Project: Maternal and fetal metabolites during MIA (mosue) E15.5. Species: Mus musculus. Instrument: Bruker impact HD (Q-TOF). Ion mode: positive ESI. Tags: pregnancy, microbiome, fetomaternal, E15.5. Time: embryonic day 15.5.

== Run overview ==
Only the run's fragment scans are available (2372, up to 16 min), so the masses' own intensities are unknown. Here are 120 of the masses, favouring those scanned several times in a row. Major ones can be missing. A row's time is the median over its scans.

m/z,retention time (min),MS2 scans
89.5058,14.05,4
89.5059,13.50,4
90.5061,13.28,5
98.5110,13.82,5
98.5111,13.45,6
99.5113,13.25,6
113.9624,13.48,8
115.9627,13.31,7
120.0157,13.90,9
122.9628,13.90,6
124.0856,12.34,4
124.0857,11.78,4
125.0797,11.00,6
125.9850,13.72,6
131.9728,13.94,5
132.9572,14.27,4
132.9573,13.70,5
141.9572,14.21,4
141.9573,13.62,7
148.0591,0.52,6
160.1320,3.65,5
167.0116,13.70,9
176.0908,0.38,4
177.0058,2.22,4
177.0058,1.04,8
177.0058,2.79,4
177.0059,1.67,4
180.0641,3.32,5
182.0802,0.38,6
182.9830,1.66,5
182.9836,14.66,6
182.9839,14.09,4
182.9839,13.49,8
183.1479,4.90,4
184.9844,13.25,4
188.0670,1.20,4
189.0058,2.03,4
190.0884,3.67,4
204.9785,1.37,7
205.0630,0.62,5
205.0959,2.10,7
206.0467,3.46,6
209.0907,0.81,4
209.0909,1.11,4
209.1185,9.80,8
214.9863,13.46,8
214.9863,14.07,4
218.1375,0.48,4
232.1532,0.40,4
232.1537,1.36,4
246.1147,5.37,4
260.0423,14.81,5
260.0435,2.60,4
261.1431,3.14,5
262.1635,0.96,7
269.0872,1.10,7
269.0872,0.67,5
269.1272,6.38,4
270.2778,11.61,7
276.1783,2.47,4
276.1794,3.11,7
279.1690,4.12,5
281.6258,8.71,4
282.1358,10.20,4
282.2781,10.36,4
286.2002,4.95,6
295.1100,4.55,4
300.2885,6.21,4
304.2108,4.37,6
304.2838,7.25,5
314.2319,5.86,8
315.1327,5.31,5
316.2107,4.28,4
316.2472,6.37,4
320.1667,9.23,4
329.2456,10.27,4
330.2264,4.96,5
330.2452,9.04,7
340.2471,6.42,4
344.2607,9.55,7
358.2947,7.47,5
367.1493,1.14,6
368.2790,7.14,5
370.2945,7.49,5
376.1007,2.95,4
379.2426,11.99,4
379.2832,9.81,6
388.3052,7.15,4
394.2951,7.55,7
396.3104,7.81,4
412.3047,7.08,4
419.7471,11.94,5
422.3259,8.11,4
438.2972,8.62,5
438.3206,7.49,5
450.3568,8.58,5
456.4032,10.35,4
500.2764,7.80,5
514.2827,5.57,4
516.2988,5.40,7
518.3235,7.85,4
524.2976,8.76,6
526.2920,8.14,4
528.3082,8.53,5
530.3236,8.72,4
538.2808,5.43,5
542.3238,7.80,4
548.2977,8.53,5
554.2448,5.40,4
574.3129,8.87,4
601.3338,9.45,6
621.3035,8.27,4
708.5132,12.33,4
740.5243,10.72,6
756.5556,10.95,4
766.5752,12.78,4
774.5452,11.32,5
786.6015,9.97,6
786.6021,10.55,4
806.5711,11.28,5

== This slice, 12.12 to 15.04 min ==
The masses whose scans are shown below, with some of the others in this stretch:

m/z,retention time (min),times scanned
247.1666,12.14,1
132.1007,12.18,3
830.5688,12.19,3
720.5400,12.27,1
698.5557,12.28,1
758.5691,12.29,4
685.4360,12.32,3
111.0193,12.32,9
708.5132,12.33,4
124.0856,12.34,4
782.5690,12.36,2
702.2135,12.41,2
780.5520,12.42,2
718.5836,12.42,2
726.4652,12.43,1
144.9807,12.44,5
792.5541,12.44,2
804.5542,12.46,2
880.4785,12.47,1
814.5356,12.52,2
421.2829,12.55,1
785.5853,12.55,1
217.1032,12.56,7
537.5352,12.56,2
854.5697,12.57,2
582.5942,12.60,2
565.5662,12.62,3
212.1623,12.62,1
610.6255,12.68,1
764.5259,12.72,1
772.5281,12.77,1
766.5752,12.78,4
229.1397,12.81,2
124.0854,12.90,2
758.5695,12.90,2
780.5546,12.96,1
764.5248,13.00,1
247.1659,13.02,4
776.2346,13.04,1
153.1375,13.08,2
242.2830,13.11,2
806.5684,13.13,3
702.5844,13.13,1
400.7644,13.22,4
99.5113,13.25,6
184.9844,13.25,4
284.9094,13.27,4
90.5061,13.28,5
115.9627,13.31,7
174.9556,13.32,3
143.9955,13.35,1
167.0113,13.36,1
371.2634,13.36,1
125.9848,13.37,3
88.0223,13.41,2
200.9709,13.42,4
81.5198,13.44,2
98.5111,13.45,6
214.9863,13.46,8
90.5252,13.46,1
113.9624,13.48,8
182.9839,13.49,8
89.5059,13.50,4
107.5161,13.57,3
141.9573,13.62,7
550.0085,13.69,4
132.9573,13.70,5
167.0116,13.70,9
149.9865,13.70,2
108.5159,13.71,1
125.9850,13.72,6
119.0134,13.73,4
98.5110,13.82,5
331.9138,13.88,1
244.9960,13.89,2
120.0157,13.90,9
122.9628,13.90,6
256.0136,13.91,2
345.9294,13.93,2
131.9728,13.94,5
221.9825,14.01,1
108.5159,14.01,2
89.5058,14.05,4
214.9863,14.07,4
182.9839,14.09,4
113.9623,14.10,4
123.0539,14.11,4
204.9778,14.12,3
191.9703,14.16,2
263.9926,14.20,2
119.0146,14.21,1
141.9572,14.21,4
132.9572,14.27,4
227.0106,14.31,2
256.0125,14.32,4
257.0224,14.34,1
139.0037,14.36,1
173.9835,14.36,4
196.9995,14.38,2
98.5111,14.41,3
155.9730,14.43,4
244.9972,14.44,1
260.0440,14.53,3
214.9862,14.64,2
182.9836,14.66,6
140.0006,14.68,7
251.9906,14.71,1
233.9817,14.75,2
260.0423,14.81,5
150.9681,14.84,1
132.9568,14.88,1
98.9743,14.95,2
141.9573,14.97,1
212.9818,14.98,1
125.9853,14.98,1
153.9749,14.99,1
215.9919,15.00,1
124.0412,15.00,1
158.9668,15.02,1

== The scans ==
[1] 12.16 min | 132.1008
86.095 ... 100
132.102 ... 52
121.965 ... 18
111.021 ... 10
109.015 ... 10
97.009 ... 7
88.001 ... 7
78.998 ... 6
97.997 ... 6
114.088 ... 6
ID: Likely formula C6H13NO2 ([M+H]+, ion C6H14NO2+). A better scan would help confirm this. Confidence 0.72.
Peak formulas, by exact mass:
  86.095 C5H12N+ loss of CH2O2
  132.102 C6H14NO2+ (precursor)
Candidates for C6H13NO2 [M+H]+, with the chance of each:
  Leucine, CC(C)CC(N)C(=O)O (0.49)
  Isoleucine, CCC(C)C(N)C(=O)O (0.04)
  none of these (0.47)

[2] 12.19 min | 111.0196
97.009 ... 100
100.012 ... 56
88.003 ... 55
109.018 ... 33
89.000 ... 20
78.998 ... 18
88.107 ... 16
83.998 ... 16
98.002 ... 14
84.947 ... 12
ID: Ion formula probably C2H8O3P+. A better scan would help confirm this. Some main peaks are unassigned, so the spectrum may be mixed.

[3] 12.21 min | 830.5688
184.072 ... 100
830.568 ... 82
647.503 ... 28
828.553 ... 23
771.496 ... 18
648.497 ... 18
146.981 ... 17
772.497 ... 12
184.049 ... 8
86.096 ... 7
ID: Likely the lipid PC 40:8 (C48H80NO8P, [M+H]+). Confidence 0.75.
Peak formulas, by exact mass:
  86.096 C5H12N+
  184.072 C5H15NO4P+
  771.496 C45H72O8P+ loss of C3H9N
  830.568 C48H81NO8P+ (precursor)

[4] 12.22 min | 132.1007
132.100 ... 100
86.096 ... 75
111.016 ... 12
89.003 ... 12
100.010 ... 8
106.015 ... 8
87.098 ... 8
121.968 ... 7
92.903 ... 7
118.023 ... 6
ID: Likely formula C6H13NO2 ([M+H]+, ion C6H14NO2+). A better scan would help confirm this. Confidence 0.74.
Peak formulas, by exact mass:
  86.096 C5H12N+ loss of CH2O2
  132.100 C6H14NO2+ (precursor)
Candidates for C6H13NO2 [M+H]+, with the chance of each:
  Leucine, CC(C)CC(N)C(=O)O (0.23)
  Isoleucine, CCC(C)C(N)C(=O)O (0.05)
  none of these (0.72)

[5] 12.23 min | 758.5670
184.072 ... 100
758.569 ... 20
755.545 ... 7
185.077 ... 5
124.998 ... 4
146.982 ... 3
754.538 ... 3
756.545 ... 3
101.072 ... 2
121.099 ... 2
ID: Tentatively the lipid PC 34:2 (C42H80NO8P, [M+H]+). Confidence 0.53.
Peak formulas, by exact mass:
  184.072 C5H15NO4P+
  758.569 C42H81NO8P+ (precursor)

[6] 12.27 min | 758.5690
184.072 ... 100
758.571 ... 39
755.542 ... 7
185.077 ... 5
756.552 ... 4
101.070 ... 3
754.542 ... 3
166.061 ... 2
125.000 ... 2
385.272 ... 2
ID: PC 34:2, C42H80NO8P, [M+H]+; phosphatidylcholine by its class-specific fragments.
Peak formulas, by exact mass:
  184.072 C5H15NO4P+
  758.571 C42H81NO8P+ (precursor)

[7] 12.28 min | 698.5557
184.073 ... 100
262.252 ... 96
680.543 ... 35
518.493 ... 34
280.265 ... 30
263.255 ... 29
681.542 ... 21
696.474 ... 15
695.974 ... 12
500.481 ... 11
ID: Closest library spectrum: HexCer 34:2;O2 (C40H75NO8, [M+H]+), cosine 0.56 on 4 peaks; too weak to name it. No formula scored well. Losses from the precursor: H2O to 680.543, C6H12O6 to 518.493.

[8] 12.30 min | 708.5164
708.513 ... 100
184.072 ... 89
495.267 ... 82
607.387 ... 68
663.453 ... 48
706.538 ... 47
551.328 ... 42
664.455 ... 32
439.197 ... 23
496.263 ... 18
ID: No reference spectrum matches. Tentative formulas, best first: C44H70NO6+ 0.08. Losses from the precursor: C2H7N to 663.453.

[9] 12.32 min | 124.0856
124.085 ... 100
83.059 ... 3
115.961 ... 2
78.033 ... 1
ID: Ion formula probably C6H10N3+. May be an in-source fragment. Confidence 0.54.
Peak formulas, by exact mass:
  78.033 C5H4N+ loss of CH6N2
  83.059 C4H7N2+ loss of C2H3N
  124.085 C6H10N3+ (precursor)

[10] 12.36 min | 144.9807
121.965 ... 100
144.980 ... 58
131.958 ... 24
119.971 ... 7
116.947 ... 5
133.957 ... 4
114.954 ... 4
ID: Reads as inorganic or metal-containing ion. A better scan would help confirm this. Confidence 0.63.

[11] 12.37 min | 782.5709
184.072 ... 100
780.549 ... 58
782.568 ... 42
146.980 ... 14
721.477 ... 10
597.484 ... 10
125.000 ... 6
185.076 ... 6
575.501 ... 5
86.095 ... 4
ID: Ion formula probably C44H81NO8P+. Confidence 0.70. Likely class: Glycerophospholipids.
Peak formulas, by exact mass:
  125.000 C2H6O4P+
  184.072 C5H15NO4P+
  575.501 C37H67O4+
  782.568 C44H81NO8P+ (precursor)

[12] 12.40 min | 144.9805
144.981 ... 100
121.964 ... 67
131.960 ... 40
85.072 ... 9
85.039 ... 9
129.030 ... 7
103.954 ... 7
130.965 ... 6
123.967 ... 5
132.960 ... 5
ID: Reads as inorganic or metal-containing ion. A better scan would help confirm this. Confidence 0.71.

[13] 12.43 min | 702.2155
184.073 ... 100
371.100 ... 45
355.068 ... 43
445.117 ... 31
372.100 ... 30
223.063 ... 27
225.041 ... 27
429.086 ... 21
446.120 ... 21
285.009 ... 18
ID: Reads as siloxane background ion. A better scan would help confirm this. Confidence 0.93.

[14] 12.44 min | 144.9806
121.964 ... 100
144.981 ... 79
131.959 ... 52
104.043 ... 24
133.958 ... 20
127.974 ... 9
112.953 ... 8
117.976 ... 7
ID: Reads as inorganic or metal-containing ion. Confidence 0.80.

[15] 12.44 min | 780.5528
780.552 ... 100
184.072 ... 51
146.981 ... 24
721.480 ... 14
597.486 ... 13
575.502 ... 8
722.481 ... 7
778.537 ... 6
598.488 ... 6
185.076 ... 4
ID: Ion formula probably C42H80NNaO8P+. Confidence 0.62. Likely class: Glycerophospholipids.
Peak formulas, by exact mass:
  146.981 C2H5NaO4P+
  597.486 C39H65O4+
  780.552 C42H80NNaO8P+ (precursor)

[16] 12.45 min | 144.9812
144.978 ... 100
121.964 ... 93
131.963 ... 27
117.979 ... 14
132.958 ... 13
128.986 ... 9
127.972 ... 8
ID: Reads as inorganic or metal-containing ion. Confidence 0.80.

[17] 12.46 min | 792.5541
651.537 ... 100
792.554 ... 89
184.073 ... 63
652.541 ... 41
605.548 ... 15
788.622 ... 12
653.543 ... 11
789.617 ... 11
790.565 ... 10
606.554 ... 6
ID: The ion is C45H79NO8P+.

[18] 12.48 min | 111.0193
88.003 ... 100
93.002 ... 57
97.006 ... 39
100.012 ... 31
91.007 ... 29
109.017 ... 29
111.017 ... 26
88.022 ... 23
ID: Ion formula probably C2H8O3P+. A better scan would help confirm this. Some main peaks are unassigned, so the spectrum may be mixed.

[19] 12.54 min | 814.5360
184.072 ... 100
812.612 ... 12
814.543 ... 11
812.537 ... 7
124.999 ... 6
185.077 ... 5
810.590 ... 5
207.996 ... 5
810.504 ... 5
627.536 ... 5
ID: Ion formula probably C45H78NNaO8P+. Confidence 0.86. Likely class: Glycerophospholipids. Another ion of the same compound would help confirm this.
Peak formulas, by exact mass:
  207.996 C3H8NNaO6P+

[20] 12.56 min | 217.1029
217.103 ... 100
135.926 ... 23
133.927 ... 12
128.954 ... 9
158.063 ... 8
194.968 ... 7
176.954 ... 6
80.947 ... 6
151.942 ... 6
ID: Reads as inorganic or metal-containing ion. A better scan would help confirm this. Confidence 0.62.

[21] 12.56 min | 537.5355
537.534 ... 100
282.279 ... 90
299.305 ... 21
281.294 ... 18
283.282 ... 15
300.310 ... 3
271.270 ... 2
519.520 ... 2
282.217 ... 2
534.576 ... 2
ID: Tentatively N-[2-(hexadecanoylamino)ethyl]hexadecanamide, CCCCCCCCCCCCCCCC(=O)NCCNC(=O)CCCCCCCCCCCCCCC or a related isomer (C34H68N2O2, [M+H]+). Confidence 0.68. Likely class: Fatty Acyls.
Peak formulas, by exact mass:
  281.294 C18H37N2+
  282.279 C18H36NO+
  299.305 C18H39N2O+
  537.534 C34H69N2O2+ (precursor)

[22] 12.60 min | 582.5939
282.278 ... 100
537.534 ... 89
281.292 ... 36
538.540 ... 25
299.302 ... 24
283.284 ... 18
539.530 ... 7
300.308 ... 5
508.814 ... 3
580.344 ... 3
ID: [M+NH4]+ of C36H72N2O2; probably N-[2-(hexadecanoylamino)ethyl]octadecanamide, CCCCCCCCCCCCCCCCCC(=O)NCCNC(=O)CCCCCCCCCCCCCCC or a near isomer. Confidence 0.73.
Peak formulas, by exact mass:
  281.292 C18H37N2+
  282.278 C18H36NO+
  299.302 C18H39N2O+
  537.534 C34H69N2O2+ loss of C2H7N

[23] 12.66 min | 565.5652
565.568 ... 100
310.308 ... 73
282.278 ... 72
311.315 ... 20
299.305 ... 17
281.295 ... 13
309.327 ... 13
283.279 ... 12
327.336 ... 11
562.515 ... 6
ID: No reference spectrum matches. Tentative formulas, best first: C36H73N2O2+ 0.75. The first would be C36H72N2O2 as [M+H]+. Assuming C36H73N2O2+: assigned ions: 327.336 C20H43N2O+, 310.308 C20H40NO+, 299.305 C18H39N2O+, 282.278 C18H36NO+, 281.295 C18H37N2+.

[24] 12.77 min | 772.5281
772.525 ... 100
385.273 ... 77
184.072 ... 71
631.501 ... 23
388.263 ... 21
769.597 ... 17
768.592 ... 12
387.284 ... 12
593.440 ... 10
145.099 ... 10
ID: The ion is C45H75NO7P+. Confidence 0.91. Likely class: Glycerophospholipids.
Peak formulas, by exact mass:
  145.099 C11H13+
  184.072 C5H15NO4P+
  387.284 C25H39O3+
  772.525 C45H75NO7P+ (precursor)

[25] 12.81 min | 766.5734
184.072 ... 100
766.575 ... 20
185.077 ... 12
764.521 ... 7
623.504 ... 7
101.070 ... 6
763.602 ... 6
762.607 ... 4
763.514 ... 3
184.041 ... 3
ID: Level 3: PC O-36:5 | C44H80NO7P | [M+H]+.
Peak formulas, by exact mass:
  184.072 C5H15NO4P+
  766.575 C44H81NO7P+ (precursor)

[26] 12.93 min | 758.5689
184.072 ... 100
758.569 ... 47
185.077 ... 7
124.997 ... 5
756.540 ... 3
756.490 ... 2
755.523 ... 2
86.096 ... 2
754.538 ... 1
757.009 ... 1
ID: Lipid: PC 34:2 (C42H80NO8P, [M+H]+).
Peak formulas, by exact mass:
  184.072 C5H15NO4P+
  758.569 C42H81NO8P+ (precursor)

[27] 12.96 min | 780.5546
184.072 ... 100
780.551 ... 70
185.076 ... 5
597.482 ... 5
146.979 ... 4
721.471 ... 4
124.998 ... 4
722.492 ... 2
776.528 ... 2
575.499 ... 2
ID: Comes out with scan 26, and together they fit one molecule, C42H80NO8P, as [M+H]+ there and [M+Na]+ here. From this scan alone: The ion is C44H79NO8P+. Confidence 1.00. Likely class: Glycerophospholipids.
Peak formulas, by exact mass:
  184.072 C5H15NO4P+
  721.471 C41H70O8P+ loss of C3H9N
  780.551 C44H79NO8P+ (precursor)

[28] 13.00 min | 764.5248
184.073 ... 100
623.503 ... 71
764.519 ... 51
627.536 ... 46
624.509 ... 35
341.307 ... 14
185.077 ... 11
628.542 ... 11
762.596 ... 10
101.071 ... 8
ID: The ion is C43H75NO8P+. Confidence 0.99. Likely class: Glycerophospholipids.
Peak formulas, by exact mass:
  184.073 C5H15NO4P+
  623.503 C41H67O4+
  764.519 C43H75NO8P+ (precursor)

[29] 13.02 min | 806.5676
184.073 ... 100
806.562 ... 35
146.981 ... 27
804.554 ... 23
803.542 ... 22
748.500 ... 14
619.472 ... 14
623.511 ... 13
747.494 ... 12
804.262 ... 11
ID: Likely formula C46H80NO8P ([M+H]+, ion C46H81NO8P+). Confidence 0.82.
Peak formulas, by exact mass:
  184.073 C5H15NO4P+
  747.494 C43H72O8P+ loss of C3H9N
  806.562 C46H81NO8P+ (precursor)

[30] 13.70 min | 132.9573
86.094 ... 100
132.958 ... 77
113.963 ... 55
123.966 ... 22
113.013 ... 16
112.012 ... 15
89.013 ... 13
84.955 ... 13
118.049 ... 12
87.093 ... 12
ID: Likely iron adduct ion: FeC2H5O3+. A better scan would help confirm this. Confidence 0.95.

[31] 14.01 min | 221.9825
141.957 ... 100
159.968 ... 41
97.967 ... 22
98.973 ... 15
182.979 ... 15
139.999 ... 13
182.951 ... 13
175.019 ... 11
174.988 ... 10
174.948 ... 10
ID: Ion formula probably C6H6Cl2N3O2+. Confidence 0.59.
Peak formulas, by exact mass:
  98.973 C3ClN2+
  139.999 C5H3ClN3+ loss of CH3ClO2

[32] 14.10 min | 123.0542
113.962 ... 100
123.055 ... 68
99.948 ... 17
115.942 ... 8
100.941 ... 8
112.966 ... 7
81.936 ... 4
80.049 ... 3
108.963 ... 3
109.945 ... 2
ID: Ion formula probably C6H7N2O+. Some main peaks are unassigned, so the spectrum may be mixed.

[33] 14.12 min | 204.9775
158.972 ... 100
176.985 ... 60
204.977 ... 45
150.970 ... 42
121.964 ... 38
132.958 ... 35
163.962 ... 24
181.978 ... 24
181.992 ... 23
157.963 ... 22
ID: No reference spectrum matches. No formula scored well. Losses from the precursor: CH2O2 to 158.972.

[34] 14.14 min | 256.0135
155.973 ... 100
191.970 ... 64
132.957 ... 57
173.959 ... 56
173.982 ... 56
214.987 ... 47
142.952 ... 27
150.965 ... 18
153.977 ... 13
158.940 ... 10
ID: Reads as inorganic or metal-containing ion. Confidence 0.80.

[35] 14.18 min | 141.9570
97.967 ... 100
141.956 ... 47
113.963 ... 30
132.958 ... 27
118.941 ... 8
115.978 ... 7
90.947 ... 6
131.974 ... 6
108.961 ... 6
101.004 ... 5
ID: Reads as inorganic or metal-containing ion. Confidence 0.80.

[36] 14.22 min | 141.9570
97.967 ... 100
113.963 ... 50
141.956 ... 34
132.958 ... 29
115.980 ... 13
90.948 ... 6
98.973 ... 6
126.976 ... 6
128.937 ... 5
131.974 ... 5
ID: Reads as inorganic or metal-containing ion. Confidence 0.80.

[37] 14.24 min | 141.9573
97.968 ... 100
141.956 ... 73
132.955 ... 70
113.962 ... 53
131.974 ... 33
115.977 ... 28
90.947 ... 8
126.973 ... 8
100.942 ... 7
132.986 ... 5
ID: Reads as inorganic or metal-containing ion. Confidence 0.80.

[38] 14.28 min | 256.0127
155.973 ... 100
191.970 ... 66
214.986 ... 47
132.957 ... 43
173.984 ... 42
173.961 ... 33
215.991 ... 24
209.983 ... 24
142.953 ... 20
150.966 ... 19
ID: Reads as inorganic or metal-containing ion. Confidence 0.80.

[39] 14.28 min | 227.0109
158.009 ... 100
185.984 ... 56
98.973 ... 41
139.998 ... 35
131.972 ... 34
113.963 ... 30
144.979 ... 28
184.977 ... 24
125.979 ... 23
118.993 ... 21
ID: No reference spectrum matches. Tentative formulas, best first: C8H7N2O4S+ 0.73. The first would be C8H6N2O4S as [M+H]+. Assuming C8H7N2O4S+: assigned product ions: 185.984 C6H4NO4S+, 113.963 C3NO2S+, 98.973 H3O4S+.

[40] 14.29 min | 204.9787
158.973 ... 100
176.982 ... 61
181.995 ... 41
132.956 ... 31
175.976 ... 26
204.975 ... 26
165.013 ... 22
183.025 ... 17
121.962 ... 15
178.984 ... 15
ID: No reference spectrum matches. No formula scored well. Losses from the precursor: CO to 176.982, CH2O2 to 158.973.

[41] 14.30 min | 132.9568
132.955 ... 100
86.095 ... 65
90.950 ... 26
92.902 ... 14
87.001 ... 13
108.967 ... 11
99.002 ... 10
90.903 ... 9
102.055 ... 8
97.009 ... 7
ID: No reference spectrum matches. No formula scored well.

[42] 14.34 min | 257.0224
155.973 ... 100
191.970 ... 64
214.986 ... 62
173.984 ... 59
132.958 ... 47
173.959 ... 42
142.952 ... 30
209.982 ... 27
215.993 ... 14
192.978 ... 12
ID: Reads as inorganic or metal-containing ion. Confidence 0.80.

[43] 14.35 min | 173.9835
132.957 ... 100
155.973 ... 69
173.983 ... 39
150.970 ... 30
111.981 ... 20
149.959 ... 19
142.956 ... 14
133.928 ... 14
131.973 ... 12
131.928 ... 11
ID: Reads as inorganic or metal-containing ion. A better scan would help confirm this. Confidence 0.78.

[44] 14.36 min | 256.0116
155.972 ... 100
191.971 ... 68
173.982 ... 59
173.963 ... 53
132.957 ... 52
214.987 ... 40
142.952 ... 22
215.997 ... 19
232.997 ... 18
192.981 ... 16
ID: Reads as inorganic or metal-containing ion. Confidence 0.80.

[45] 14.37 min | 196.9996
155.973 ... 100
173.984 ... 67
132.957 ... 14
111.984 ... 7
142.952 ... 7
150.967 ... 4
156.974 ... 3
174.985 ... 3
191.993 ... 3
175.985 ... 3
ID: Reads as inorganic or metal-containing ion. Confidence 0.80.

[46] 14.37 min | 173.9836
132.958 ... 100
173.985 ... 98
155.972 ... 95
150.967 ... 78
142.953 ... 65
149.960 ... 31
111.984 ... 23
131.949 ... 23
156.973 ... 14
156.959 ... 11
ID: Reads as inorganic or metal-containing ion. Confidence 0.80.

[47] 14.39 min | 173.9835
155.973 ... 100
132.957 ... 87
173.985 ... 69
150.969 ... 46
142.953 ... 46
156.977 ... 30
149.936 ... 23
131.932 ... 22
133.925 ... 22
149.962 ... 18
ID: Reads as inorganic or metal-containing ion. Confidence 0.80.

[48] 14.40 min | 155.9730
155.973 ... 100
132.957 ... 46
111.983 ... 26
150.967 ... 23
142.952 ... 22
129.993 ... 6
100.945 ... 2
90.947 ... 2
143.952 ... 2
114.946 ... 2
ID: Reads as inorganic or metal-containing ion. Confidence 0.80.

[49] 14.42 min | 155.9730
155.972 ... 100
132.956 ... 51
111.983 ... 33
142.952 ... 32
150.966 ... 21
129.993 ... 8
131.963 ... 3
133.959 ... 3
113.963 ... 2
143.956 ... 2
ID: Reads as inorganic or metal-containing ion. Confidence 0.80.

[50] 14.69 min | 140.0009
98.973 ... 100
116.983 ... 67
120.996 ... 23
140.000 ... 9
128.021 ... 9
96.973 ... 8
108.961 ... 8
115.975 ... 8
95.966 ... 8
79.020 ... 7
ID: Reads as inorganic or metal-containing ion. Confidence 0.80.

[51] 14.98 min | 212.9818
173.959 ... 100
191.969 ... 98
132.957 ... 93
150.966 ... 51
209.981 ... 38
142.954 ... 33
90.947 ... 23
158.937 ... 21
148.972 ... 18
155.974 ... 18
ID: Reads as inorganic or metal-containing ion. Confidence 0.80.

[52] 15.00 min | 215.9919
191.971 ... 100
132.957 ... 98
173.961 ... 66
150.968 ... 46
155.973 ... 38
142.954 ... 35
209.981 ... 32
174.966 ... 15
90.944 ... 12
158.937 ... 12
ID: Reads as inorganic or metal-containing ion. Confidence 0.80.

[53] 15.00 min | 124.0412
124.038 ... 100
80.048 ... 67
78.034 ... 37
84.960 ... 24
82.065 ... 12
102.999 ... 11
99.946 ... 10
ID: Likely formula C6H5NO2 ([M+H]+, ion C6H6NO2+). Confidence 0.86.
Peak formulas, by exact mass:
  78.034 C5H4N+ loss of CH2O2
  80.048 C5H6N+ loss of CO2
  124.038 C6H6NO2+ (precursor)
Candidates for C6H5NO2 [M+H]+, with the chance of each:
  nicotinic acid, O=C(O)c1cccnc1 (0.26)
  Isonicotinic acid, O=C(O)c1ccncc1 (0.04)
  none of these (0.70)

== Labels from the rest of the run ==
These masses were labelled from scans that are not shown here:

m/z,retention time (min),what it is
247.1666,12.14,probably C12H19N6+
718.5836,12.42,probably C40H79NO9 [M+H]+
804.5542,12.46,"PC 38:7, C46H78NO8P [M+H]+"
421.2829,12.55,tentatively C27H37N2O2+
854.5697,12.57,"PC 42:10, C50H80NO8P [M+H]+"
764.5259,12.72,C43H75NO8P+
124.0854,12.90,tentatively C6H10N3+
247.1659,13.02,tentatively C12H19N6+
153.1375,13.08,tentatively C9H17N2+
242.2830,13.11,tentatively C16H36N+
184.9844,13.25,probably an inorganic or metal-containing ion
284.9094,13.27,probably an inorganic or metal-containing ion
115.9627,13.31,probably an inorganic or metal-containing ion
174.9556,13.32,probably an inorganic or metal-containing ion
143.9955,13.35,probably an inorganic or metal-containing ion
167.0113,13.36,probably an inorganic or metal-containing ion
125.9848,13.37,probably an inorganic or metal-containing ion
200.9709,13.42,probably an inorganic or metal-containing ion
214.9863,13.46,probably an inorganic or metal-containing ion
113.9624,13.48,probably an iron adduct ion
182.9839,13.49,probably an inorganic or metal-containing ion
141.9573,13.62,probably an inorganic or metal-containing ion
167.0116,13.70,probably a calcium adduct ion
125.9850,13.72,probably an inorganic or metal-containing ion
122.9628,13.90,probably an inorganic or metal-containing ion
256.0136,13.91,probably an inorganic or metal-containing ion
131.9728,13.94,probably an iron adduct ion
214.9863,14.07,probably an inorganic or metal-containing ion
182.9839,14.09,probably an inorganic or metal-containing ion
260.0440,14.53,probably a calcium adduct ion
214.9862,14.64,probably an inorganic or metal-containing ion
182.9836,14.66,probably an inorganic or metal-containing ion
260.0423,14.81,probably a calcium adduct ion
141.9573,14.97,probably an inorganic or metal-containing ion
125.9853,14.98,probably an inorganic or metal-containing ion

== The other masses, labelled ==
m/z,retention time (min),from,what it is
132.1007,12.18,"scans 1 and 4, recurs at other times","probably C6H13NO2 [M+H]+ (perhaps background, or a peak's tail)"
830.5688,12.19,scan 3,"likely PC 40:8, C48H80NO8P [M+H]+"
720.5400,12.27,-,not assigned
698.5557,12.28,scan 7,not assigned
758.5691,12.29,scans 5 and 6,"PC 34:2, C42H80NO8P [M+H]+"
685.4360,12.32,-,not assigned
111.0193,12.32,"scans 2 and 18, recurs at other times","tentatively C2H8O3P+ (the spectrum may be mixed) (perhaps background, or a peak's tail)"
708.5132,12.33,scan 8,not assigned
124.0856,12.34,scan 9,tentatively C6H10N3+
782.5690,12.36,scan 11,tentatively C44H81NO8P+
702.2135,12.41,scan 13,probably a siloxane background ion
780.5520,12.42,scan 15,tentatively C42H80NNaO8P+
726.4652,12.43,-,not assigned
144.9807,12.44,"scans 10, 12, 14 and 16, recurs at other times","probably an inorganic or metal-containing ion (perhaps background, or a peak's tail)"
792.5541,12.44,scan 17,probably C45H79NO8P+
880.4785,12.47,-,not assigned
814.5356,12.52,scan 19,tentatively C45H78NNaO8P+
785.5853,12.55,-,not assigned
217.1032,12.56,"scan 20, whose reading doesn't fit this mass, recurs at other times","not assigned (perhaps background, or a peak's tail)"
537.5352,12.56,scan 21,"tentatively N-[2-(hexadecanoylamino)ethyl]hexadecanamide or an isomer, C34H68N2O2 [M+H]+, usually a lab contaminant"
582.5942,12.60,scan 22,"likely N-[2-(hexadecanoylamino)ethyl]octadecanamide or an isomer, C36H72N2O2 [M+NH4]+, usually a lab contaminant"
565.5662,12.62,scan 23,not assigned
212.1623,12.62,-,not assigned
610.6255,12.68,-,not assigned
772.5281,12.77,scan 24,C45H75NO7P+
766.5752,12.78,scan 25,"PC O-36:5, C44H80NO7P [M+H]+"
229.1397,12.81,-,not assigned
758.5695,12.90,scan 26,"PC 34:2, C42H80NO8P [M+H]+"
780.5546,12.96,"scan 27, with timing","C44H79NO8P+, though it may just be [M+Na]+ of the molecule that gives 758.5695 (PC 34:2)"
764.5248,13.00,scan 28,C43H75NO8P+
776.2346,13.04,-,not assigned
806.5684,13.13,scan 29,probably C46H80NO8P [M+H]+
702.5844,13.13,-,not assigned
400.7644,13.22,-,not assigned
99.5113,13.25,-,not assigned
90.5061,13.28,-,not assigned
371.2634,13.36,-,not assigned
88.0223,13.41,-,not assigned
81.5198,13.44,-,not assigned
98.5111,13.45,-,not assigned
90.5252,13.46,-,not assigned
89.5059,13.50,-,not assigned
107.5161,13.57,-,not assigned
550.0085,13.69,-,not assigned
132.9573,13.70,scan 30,probably an iron adduct ion
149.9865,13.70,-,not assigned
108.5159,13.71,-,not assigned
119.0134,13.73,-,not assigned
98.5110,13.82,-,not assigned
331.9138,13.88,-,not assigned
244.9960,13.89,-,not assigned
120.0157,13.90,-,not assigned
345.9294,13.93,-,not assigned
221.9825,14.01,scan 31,tentatively C6H6Cl2N3O2+
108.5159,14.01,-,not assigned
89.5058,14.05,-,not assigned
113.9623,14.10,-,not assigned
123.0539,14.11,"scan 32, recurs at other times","tentatively C6H7N2O+ (the spectrum may be mixed) (perhaps background, or a peak's tail)"
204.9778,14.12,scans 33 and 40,not assigned
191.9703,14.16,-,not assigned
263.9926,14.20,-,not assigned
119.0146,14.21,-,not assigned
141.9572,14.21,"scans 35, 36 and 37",probably an inorganic or metal-containing ion
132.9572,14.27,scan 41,not assigned
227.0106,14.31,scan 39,not assigned
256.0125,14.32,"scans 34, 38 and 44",probably an inorganic or metal-containing ion
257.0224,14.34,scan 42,probably an inorganic or metal-containing ion
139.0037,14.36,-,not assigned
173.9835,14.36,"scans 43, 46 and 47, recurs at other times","probably an inorganic or metal-containing ion (perhaps background, or a peak's tail)"
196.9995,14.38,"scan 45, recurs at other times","probably an inorganic or metal-containing ion (perhaps background, or a peak's tail)"
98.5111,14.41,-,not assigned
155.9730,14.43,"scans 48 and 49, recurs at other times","probably an inorganic or metal-containing ion (perhaps background, or a peak's tail)"
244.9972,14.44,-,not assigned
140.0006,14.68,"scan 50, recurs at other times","probably an inorganic or metal-containing ion (perhaps background, or a peak's tail)"
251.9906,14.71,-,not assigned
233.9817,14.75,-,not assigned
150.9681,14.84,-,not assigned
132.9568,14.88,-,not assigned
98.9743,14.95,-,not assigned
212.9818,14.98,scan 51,probably an inorganic or metal-containing ion
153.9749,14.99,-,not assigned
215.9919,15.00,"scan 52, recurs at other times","probably an inorganic or metal-containing ion (perhaps background, or a peak's tail)"
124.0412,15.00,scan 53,probably C6H5NO2 [M+H]+
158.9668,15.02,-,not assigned